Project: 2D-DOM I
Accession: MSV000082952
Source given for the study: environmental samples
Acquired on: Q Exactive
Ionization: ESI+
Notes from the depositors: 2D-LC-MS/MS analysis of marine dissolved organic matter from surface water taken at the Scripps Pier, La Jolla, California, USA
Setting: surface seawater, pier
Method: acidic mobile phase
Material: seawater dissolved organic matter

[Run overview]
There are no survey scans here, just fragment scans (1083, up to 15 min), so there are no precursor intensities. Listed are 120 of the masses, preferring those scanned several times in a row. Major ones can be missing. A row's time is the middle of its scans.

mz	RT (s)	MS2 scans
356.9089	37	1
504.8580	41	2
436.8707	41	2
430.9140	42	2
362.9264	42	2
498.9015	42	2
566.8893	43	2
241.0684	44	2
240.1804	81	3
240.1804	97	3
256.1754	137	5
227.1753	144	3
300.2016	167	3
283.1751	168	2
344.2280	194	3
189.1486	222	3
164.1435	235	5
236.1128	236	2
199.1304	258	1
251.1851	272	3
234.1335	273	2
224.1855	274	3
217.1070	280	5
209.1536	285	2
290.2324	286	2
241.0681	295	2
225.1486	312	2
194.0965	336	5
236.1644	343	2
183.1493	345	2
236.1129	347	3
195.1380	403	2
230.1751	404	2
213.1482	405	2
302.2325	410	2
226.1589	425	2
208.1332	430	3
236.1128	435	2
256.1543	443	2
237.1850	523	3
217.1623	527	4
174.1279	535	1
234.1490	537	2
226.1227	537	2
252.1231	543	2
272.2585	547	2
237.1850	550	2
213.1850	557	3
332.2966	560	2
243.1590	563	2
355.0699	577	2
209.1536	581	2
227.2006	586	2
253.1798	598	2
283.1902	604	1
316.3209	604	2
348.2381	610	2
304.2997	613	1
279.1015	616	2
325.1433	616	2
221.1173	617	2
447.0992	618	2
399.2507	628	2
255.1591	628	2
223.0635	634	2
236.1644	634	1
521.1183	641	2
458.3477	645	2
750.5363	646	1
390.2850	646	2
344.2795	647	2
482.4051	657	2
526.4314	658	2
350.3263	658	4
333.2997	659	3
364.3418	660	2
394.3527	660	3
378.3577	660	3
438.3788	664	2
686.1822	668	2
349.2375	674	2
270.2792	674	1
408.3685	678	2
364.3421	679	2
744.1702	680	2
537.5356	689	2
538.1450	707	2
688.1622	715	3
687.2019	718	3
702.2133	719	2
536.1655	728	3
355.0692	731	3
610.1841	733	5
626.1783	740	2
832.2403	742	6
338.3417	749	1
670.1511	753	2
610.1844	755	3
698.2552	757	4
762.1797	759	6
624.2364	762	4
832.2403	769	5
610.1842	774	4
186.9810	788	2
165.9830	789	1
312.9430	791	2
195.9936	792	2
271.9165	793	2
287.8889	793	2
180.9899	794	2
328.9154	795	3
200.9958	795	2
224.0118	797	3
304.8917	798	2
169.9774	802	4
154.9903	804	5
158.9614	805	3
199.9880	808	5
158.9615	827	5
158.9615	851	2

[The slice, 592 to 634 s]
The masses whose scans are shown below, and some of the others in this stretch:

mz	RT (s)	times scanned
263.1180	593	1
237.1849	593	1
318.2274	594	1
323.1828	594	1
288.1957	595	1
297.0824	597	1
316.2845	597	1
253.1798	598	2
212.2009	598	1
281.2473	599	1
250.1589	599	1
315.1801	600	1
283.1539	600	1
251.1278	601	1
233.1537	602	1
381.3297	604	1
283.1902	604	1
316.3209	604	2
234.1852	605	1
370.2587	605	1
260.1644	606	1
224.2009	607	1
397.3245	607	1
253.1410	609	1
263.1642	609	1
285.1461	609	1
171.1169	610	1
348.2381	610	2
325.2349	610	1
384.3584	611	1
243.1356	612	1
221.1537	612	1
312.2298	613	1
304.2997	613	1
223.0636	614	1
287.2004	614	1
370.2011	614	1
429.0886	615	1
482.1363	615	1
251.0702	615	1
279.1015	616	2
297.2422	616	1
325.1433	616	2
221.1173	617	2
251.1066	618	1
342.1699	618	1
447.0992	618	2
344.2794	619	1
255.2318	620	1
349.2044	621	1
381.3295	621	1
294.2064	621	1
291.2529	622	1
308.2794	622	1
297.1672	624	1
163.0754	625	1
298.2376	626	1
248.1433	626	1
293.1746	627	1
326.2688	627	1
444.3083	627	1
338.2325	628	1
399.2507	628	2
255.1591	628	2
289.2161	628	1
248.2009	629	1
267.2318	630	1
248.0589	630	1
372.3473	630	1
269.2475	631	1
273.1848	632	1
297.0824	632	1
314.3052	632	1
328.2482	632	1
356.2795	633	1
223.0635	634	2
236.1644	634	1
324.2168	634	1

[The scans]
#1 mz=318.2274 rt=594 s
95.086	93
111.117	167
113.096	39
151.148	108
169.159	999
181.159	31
C16H32NO5+; most likely C16H28O5 as [M+NH4]+. No structure assigned.
Annotated peaks:
95.086 = C7H11+
111.117 = C8H15+
151.148 = C11H19+
169.159 = C11H21O+

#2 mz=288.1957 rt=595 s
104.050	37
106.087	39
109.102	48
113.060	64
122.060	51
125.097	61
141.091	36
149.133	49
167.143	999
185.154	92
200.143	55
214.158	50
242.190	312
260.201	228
The ion is C18H26NO2+.
Annotated peaks:
109.102 = C8H13+
113.060 = C6H9O2+
122.060 = C7H8NO+
125.097 = C8H13O+
149.133 = C11H17+
167.143 = C11H19O+
185.154 = C11H21O2+
200.143 = C14H18N+ (C4H8O2 lost)
242.190 = C17H24N+ (CH2O2 lost)
260.201 = C17H26NO+ (CO lost)

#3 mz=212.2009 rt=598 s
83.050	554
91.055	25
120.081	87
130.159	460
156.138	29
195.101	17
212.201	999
C13H26NO+; most likely C13H25NO as [M+H]+. No structure assigned. Class: Fatty Acyls.
Annotated peaks:
83.050 = C5H7O+
91.055 = C7H7+
130.159 = C8H20N+ (C5H6O lost)
156.138 = C9H18NO+ (C4H8 lost)
212.201 = precursor
Chance of each structure for C13H25NO [M+H]+:
CCCCCCCCNC(=O)C=C(C)C (in silico): 0.19
N,N-dibutyl-3-methylbut-2-enamide, CCCCN(CCCC)C(=O)C=C(C)C: 0.03
something else: 0.78

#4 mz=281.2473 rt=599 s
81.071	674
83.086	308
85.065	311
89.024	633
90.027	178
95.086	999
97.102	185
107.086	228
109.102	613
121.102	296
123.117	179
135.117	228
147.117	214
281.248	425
The ion is C18H33O2+. Class: Fatty Acyls.
Annotated peaks:
81.071 = C6H9+
83.086 = C6H11+
85.065 = C5H9O+
95.086 = C7H11+
97.102 = C7H13+
107.086 = C8H11+
109.102 = C8H13+
121.102 = C9H13+
123.117 = C9H15+
135.117 = C10H15+
147.117 = C11H15+
281.248 = precursor

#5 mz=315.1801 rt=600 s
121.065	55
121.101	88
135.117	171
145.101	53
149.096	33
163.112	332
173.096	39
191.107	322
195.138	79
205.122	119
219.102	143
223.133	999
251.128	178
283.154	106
C16H27O6+; most likely C16H26O6 as [M+H]+. No structure assigned.
Annotated peaks:
121.065 = C8H9O+
121.101 = C9H13+
135.117 = C10H15+
145.101 = C11H13+
163.112 = C11H15O+
195.138 = C12H19O2+
205.122 = C13H17O2+
219.102 = C13H15O3+
223.133 = C13H19O3+ (C3H8O3 lost)
251.128 = C14H19O4+
283.154 = C15H23O5+ (CH4O lost)

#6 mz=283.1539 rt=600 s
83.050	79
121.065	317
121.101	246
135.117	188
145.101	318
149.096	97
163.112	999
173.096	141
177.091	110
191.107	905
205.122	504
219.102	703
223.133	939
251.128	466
C15H23O5+; most likely C15H22O5 as [M+H]+. No structure assigned.
Annotated peaks:
83.050 = C5H7O+
121.065 = C8H9O+
121.101 = C9H13+
135.117 = C10H15+
145.101 = C11H13+
149.096 = C10H13O+
163.112 = C11H15O+
173.096 = C12H13O+
177.091 = C11H13O2+
191.107 = C12H15O2+ (C3H8O3 lost)
205.122 = C13H17O2+ (C2H6O3 lost)
219.102 = C13H15O3+
223.133 = C13H19O3+ (C2H4O2 lost)
251.128 = C14H19O4+ (CH4O lost)

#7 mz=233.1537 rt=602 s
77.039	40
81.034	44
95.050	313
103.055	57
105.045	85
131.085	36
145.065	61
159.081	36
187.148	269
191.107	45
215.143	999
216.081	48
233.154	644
The ion is C15H21O2+.
Annotated peaks:
77.039 = C6H5+
81.034 = C5H5O+
95.050 = C6H7O+
103.055 = C8H7+
145.065 = C10H9O+ (C5H12O lost)
187.148 = C14H19+ (CH2O2 lost)
191.107 = C12H15O2+ (C3H6 lost)
215.143 = C15H19O+ (H2O lost)
233.154 = precursor

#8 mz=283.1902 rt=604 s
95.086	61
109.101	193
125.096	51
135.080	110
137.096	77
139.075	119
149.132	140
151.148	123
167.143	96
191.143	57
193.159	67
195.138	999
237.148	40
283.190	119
C16H27O4+; most likely C16H26O4 as [M+H]+. No structure assigned.
Annotated peaks:
95.086 = C7H11+
109.101 = C8H13+
125.096 = C8H13O+
135.080 = C9H11O+
137.096 = C9H13O+
139.075 = C8H11O2+
149.132 = C11H17+
151.148 = C11H19+
167.143 = C11H19O+
191.143 = C13H19O+ (C3H8O3 lost)
193.159 = C13H21O+ (C3H6O3 lost)
195.138 = C12H19O2+ (C4H8O2 lost)
283.190 = precursor

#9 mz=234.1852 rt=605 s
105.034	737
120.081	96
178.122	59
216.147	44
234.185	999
C15H24NO+; most likely C15H23NO as [M+H]+. No structure assigned.
Annotated peaks:
105.034 = C7H5O+
120.081 = C8H10N+
178.122 = C11H16NO+ (C4H8 lost)
234.185 = precursor
Chance of each structure for C15H23NO [M+H]+:
N,N-dibutylbenzamide, CCCCN(CCCC)C(=O)c1ccccc1: 0.15
N-octylbenzamide, CCCCCCCCNC(=O)c1ccccc1: 0.04
something else: 0.81

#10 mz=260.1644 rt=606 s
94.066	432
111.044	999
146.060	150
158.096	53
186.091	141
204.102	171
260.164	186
The ion is C16H22NO2+.
Annotated peaks:
94.066 = C6H8N+
111.044 = C6H7O2+
146.060 = C9H8NO+
158.096 = C11H12N+
186.091 = C12H12NO+ (C4H10O lost)
204.102 = C12H14NO2+ (C4H8 lost)
260.164 = precursor

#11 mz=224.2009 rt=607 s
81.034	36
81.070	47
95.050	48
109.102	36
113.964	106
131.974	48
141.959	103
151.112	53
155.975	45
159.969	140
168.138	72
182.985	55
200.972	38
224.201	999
The ion is C14H26NO+.

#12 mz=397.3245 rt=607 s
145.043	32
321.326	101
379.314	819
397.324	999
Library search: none. Ranked ion formulas (unconfirmed): C23H45N2OS+, score 0.41. Losses from the precursor: H2O to 379.314.

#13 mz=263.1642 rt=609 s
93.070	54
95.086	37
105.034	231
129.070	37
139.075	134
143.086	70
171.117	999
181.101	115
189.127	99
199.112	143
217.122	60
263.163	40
The ion is C16H23O3+.
Annotated peaks:
93.070 = C7H9+
105.034 = C7H5O+
139.075 = C8H11O2+
143.086 = C11H11+
171.117 = C13H15+ (C3H8O3 lost)
181.101 = C14H13+
189.127 = C13H17O+ (C3H6O2 lost)
199.112 = C14H15O+
217.122 = C14H17O2+ (C2H6O lost)
263.163 = precursor

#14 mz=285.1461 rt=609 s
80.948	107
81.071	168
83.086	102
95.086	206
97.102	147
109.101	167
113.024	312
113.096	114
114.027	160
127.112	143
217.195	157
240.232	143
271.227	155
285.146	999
C16H22NaO3+; most likely C16H22O3 as [M+Na]+. No structure assigned. Another ion of the same compound would help confirm this.
Annotated peaks:
81.071 = C6H9+
83.086 = C6H11+
95.086 = C7H11+
97.102 = C7H13+
109.101 = C8H13+
113.024 = C5H5O3+
113.096 = C7H13O+
127.112 = C8H15O+
285.146 = precursor

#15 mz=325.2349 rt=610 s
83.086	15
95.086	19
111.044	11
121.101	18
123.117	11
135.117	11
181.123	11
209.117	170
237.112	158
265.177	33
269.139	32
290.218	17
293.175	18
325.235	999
Ion formula probably C17H34NaO4+.

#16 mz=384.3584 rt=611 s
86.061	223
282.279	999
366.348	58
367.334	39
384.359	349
C22H46N3O2+; most likely C22H45N3O2 as [M+H]+. No structure assigned.
Annotated peaks:
86.061 = C4H8NO+
282.279 = C18H36NO+
366.348 = C22H44N3O+ (H2O lost)
384.359 = precursor
Chance of each structure for C22H45N3O2 [M+H]+:
CCCCCCCCCCCCCCCC(=O)NCCNCCNC(C)=O (in silico): 0.23
something else: 0.77

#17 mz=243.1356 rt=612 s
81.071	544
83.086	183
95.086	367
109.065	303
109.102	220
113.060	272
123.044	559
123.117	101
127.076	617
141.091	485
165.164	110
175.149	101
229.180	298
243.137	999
The ion is C14H20NaO2+. Another ion of the same compound would help confirm this.
Annotated peaks:
81.071 = C6H9+
83.086 = C6H11+
95.086 = C7H11+
109.065 = C7H9O+
109.102 = C8H13+
113.060 = C6H9O2+
123.044 = C7H7O2+
123.117 = C9H15+
127.076 = C7H11O2+
141.091 = C8H13O2+
175.149 = C13H19+ (CHNaO2 lost)
243.137 = precursor

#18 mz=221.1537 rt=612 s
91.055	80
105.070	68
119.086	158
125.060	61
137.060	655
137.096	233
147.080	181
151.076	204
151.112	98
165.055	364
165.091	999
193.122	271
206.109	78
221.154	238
Tentatively 2,6-Di-tert-butyl-1,4-benzoquinone, CC(C)(C)C1=CC(=O)C=C(C(C)(C)C)C1=O (C14H20O2, [M+H]+).
Annotated peaks:
91.055 = C7H7+
105.070 = C8H9+
119.086 = C9H11+
125.060 = C7H9O2+ (C7H12 lost)
137.060 = C8H9O2+ (C6H12 lost)
137.096 = C9H13O+ (C5H8O lost)
147.080 = C10H11O+ (C4H10O lost)
151.076 = C9H11O2+ (C5H10 lost)
151.112 = C10H15O+ (C4H6O lost)
165.091 = C10H13O2+ (C4H8 lost)
193.122 = C12H17O2+ (C2H4 lost)
221.154 = precursor
Chance of each structure for C14H20O2 [M+H]+:
2,6-Di-tert-butyl-1,4-benzoquinone, CC(C)(C)C1=CC(=O)C=C(C(C)(C)C)C1=O: 0.61
CC(C)(C)C1=CC(=O)C(C(C)(C)C)=CC1=O: 0.07
2,2,5,7,8-Pentamethyl-6-chromanol, Cc1c(C)c2c(c(C)c1O)CCC(C)(C)O2: 0.06
2,6-di(butan-2-yl)cyclohexa-2,5-diene-1,4-dione, CCC(C)C1=CC(=O)C=C(C(C)CC)C1=O: 0.04
something else: 0.22

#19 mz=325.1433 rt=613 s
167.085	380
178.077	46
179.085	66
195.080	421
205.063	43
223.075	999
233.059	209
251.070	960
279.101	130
C20H21O4+; most likely C20H20O4 as [M+H]+. No structure assigned.
Annotated peaks:
167.085 = C13H11+
179.085 = C14H11+
195.080 = C14H11O+
223.075 = C15H11O2+

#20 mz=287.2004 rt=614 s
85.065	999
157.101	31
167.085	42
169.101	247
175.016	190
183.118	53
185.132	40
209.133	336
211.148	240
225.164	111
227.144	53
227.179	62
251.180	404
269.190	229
The ion is C19H27O2+.
Annotated peaks:
85.065 = C5H9O+
169.101 = C13H13+
183.118 = C14H15+
185.132 = C14H17+
209.133 = C16H17+
211.148 = C16H19+ (C3H8O2 lost)
225.164 = C17H21+ (C2H6O2 lost)
227.144 = C16H19O+ (C3H8O lost)
227.179 = C17H23+ (C2H4O2 lost)
251.180 = C19H23+ (2 H2O lost)
269.190 = C19H25O+ (H2O lost)

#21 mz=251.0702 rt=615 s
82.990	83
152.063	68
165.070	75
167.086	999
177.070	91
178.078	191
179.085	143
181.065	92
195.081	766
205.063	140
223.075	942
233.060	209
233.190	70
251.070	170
The ion is C16H11O3+.
Annotated peaks:
165.070 = C13H9+ (C3H2O3 lost)
167.086 = C13H11+ (C3O3 lost)
177.070 = C14H9+ (C2H2O3 lost)
178.078 = C14H10+•
179.085 = C14H11+ (C2O3 lost)
181.065 = C13H9O+ (C3H2O2 lost)
195.081 = C14H11O+ (C2O2 lost)
223.075 = C15H11O2+ (CO lost)
233.060 = C16H9O2+ (H2O lost)
251.070 = precursor

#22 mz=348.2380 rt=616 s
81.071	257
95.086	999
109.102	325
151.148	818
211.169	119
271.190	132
The ion is C17H34NO6+.
Annotated peaks:
81.071 = C6H9+
95.086 = C7H11+
109.102 = C8H13+
151.148 = C11H19+
211.169 = C13H23O2+
271.190 = C15H27O4+ (C2H7NO2 lost)

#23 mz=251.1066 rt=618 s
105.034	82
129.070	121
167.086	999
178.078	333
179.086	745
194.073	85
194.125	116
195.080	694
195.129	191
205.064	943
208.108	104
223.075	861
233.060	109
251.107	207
The ion is C17H15O2+.
Annotated peaks:
105.034 = C7H5O+
129.070 = C10H9+
167.086 = C13H11+ (C4H4O2 lost)
178.078 = C14H10+•
179.086 = C14H11+ (C3H4O2 lost)
195.080 = C14H11O+ (C3H4O lost)
205.064 = C15H9O+ (C2H6O lost)
223.075 = C15H11O2+ (C2H4 lost)
251.107 = precursor

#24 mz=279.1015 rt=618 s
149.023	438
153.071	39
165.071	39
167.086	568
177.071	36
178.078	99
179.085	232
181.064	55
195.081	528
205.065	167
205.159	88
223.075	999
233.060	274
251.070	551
The ion is C18H15O3+.
Annotated peaks:
149.023 = C8H5O3+
167.086 = C13H11+
179.085 = C14H11+
181.064 = C13H9O+ (C5H6O2 lost)
195.081 = C14H11O+ (C4H4O2 lost)
205.065 = C15H9O+ (C3H6O2 lost)
223.075 = C15H11O2+ (C3H4O lost)
233.060 = C16H9O2+ (C2H6O lost)
251.070 = C16H11O3+ (C2H4 lost)

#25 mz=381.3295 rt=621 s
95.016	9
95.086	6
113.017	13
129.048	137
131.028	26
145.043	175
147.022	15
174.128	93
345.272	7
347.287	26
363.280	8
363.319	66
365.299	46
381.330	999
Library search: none. No formula scored well. Losses from the precursor: H2O to 363.319. Low-mass fragments fit 174.128 C12H16N+.

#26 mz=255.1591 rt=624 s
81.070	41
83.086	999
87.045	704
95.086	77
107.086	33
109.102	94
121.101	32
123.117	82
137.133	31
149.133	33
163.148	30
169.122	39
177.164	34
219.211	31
C14H23O4+; most likely C14H22O4 as [M+H]+. No structure assigned.
Annotated peaks:
81.070 = C6H9+
83.086 = C6H11+
87.045 = C4H7O2+
95.086 = C7H11+
109.102 = C8H13+
123.117 = C9H15+
Chance of each structure for C14H22O4 [M+H]+:
6-(2-methylprop-2-enoyloxy)hexyl 2-methylprop-2-enoate, C=C(C)C(=O)OCCCCCCOC(=O)C(=C)C: 0.47
6-but-2-enoyloxyhexyl but-2-enoate, CC=CC(=O)OCCCCCCOC(=O)C=CC: 0.13
C=C(C)C(=O)OCCC(C)CCOC(=O)C(=C)C: 0.04
something else: 0.36

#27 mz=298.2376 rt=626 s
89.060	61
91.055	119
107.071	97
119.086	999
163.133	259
C17H32NO3+; most likely C17H28O3 as [M+NH4]+. No structure assigned.
Annotated peaks:
91.055 = C7H7+
107.071 = C4H11O3+
119.086 = C9H11+
163.133 = C8H19O3+
Chance of each structure for C17H28O3 [M+NH4]+:
CCCCOCCOCCOC(C)(C)c1ccccc1 (in silico): 0.14
something else: 0.86

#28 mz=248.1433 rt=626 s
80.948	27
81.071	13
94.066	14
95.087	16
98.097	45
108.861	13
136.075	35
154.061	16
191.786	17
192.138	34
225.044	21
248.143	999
Ion formula probably C18H18N+. Another ion of the same compound would help confirm this.

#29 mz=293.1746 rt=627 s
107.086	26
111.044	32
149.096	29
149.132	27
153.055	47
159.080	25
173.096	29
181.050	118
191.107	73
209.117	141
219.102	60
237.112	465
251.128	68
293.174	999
The ion is C17H25O4+.
Annotated peaks:
107.086 = C8H11+
111.044 = C6H7O2+
149.096 = C10H13O+
149.132 = C11H17+
153.055 = C8H9O3+
159.080 = C11H11O+
173.096 = C12H13O+
181.050 = C9H9O4+
191.107 = C12H15O2+
209.117 = C12H17O3+ (C5H8O lost)
219.102 = C13H15O3+ (C4H10O lost)
237.112 = C13H17O4+ (C4H8 lost)
251.128 = C14H19O4+ (C3H6 lost)
293.174 = precursor

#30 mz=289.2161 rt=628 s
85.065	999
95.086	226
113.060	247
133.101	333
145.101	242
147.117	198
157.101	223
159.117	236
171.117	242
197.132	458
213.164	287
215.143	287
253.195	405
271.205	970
Formula only (level 4): C19H28O2, [M+H]+.
Annotated peaks:
85.065 = C5H9O+
95.086 = C7H11+
113.060 = C6H9O2+
133.101 = C10H13+
145.101 = C11H13+
147.117 = C11H15+
157.101 = C12H13+
159.117 = C12H15+
171.117 = C13H15+
213.164 = C16H21+ (C3H8O2 lost)
215.143 = C15H19O+ (C4H10O lost)
253.195 = C19H25+ (2 H2O lost)
271.205 = C19H27O+ (H2O lost)

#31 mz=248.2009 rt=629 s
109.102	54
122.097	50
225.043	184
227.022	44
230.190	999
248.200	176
C16H26NO+; most likely C16H25NO as [M+H]+. No structure assigned.
Annotated peaks:
109.102 = C8H13+
122.097 = C8H12N+
230.190 = C16H24N+ (H2O lost)
248.200 = precursor

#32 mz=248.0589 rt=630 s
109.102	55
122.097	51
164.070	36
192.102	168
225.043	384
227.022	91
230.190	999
Reads as siloxane background ion. A better scan would help confirm this.

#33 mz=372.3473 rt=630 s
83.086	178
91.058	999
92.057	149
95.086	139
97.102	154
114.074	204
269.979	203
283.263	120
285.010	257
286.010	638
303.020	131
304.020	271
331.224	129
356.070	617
Ion formula probably C22H46NO3+. A better scan would help confirm this. Some main peaks are unassigned, so the spectrum may be mixed.

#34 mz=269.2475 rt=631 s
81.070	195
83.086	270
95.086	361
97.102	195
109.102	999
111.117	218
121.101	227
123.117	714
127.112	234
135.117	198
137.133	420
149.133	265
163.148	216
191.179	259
C17H33O2+; most likely C17H32O2 as [M+H]+. No structure assigned.
Annotated peaks:
81.070 = C6H9+
83.086 = C6H11+
95.086 = C7H11+
97.102 = C7H13+
109.102 = C8H13+
111.117 = C8H15+
121.101 = C9H13+
123.117 = C9H15+
127.112 = C8H15O+
135.117 = C10H15+
137.133 = C10H17+
191.179 = C14H23+

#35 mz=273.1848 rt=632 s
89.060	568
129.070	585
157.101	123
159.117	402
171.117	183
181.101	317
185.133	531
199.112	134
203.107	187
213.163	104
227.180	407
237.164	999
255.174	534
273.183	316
The ion is C18H25O2+.
Annotated peaks:
129.070 = C10H9+
157.101 = C12H13+
159.117 = C12H15+
171.117 = C13H15+
185.133 = C14H17+ (C4H8O2 lost)
199.112 = C14H15O+ (C4H10O lost)
203.107 = C13H15O2+ (C5H10 lost)
213.163 = C16H21+ (C2H4O2 lost)
227.180 = C17H23+ (CH2O2 lost)
237.164 = C18H21+ (2 H2O lost)
255.174 = C18H23O+ (H2O lost)
273.183 = precursor

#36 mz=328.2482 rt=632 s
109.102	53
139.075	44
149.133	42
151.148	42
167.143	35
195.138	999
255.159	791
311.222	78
The ion is C18H34NO4+.
Annotated peaks:
109.102 = C8H13+
139.075 = C8H11O2+
149.133 = C11H17+
151.148 = C11H19+
195.138 = C12H19O2+
255.159 = C14H23O4+ (C4H11N lost)
311.222 = C18H31O4+ (NH3 lost)

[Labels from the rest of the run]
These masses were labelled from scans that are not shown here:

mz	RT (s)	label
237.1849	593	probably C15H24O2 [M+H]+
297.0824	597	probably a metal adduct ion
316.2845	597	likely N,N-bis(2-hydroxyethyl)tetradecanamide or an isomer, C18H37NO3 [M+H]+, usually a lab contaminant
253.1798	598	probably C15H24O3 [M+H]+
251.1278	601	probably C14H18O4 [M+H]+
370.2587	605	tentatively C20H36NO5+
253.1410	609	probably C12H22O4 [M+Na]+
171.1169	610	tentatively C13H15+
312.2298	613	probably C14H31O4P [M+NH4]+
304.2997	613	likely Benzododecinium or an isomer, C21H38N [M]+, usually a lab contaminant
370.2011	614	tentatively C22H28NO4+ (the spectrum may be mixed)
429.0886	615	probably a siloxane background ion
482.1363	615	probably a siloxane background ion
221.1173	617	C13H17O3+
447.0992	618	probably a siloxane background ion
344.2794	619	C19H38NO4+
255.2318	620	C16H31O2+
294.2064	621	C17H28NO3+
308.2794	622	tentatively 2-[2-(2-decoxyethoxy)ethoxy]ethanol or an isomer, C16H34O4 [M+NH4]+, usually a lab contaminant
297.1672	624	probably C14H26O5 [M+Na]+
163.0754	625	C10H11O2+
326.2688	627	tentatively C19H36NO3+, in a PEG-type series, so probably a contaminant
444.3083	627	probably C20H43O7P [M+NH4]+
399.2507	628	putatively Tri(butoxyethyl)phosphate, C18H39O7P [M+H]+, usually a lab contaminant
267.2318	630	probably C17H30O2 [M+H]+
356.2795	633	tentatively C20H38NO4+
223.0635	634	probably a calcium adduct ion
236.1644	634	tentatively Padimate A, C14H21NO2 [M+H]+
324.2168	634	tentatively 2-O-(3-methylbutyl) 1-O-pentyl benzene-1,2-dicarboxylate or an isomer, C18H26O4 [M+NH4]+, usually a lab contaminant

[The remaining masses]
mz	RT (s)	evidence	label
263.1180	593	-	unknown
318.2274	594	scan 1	probably C16H28O5 [M+NH4]+
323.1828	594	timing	probably [M+Na]+ of the molecule that gives 318.2274 (C16H28O5)
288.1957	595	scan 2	C18H26NO2+
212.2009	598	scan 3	probably C13H25NO [M+H]+
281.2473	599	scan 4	C18H33O2+
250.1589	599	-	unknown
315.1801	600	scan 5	probably C16H26O6 [M+H]+
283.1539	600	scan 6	probably C15H22O5 [M+H]+
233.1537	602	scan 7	C15H21O2+
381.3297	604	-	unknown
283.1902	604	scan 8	probably C16H26O4 [M+H]+
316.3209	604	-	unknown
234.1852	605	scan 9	probably C15H23NO [M+H]+
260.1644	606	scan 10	C16H22NO2+
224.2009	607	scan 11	probably C14H26NO+
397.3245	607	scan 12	unknown
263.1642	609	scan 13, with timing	probably [M+H]+ of the molecule that gives 285.1461 (C16H22O3)
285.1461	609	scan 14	probably C16H22O3 [M+Na]+
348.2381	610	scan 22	C17H34NO6+
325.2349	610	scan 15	tentatively C17H34NaO4+
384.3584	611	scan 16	probably C22H45N3O2 [M+H]+
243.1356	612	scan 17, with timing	probably [M+Na]+ of the molecule that gives 221.1537 (tentatively 2,6-Di-tert-butyl-1,4-benzoquinone), usually a lab contaminant
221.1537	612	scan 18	tentatively 2,6-Di-tert-butyl-1,4-benzoquinone, C14H20O2 [M+H]+, usually a lab contaminant
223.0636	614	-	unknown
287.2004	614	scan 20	C19H27O2+
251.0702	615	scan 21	C16H11O3+
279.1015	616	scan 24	C18H15O3+
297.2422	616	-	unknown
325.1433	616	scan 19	probably C20H20O4 [M+H]+
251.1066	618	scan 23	C17H15O2+
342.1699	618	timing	probably [M+NH4]+ of the molecule that gives 325.1433 (C20H20O4)
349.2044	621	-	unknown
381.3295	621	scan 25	unknown
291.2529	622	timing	probably [M+H]+ of the molecule that gives 308.2794 (tentatively 2-[2-(2-decoxyethoxy)ethoxy]ethanol or an isomer), usually a lab contaminant
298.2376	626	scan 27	probably C17H28O3 [M+NH4]+
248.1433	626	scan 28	tentatively C18H18N+
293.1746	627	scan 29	C17H25O4+
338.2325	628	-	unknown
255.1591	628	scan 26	probably C14H22O4 [M+H]+
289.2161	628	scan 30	probably C19H28O2 [M+H]+
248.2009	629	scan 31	probably C16H25NO [M+H]+
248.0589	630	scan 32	probably a siloxane background ion
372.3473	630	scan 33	tentatively C22H46NO3+ (the spectrum may be mixed)
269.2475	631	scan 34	probably C17H32O2 [M+H]+
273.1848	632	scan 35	C18H25O2+
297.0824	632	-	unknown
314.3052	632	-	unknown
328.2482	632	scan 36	C18H34NO4+

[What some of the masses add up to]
- At 594 s, 2 masses probably come from one molecule, C16H28O5: 318.2274 [M+NH4]+ and 323.1828 [M+Na]+.
- At 609 s, 2 masses probably come from one molecule, C16H22O3: 285.1461 [M+Na]+ and 263.1642 [M+H]+.
- At 612 s, 2 masses probably come from one molecule, tentatively 2,6-Di-tert-butyl-1,4-benzoquinone (C14H20O2), usually a lab contaminant: 221.1537 [M+H]+ and 243.1356 [M+Na]+.
- At 616 s, 2 masses probably come from one molecule, C20H20O4: 325.1433 [M+H]+ and 342.1699 [M+NH4]+.
- At 622 s, 2 masses probably come from one molecule, tentatively 2-[2-(2-decoxyethoxy)ethoxy]ethanol or an isomer (C16H34O4), usually a lab contaminant: 308.2794 [M+NH4]+ and 291.2529 [M+H]+.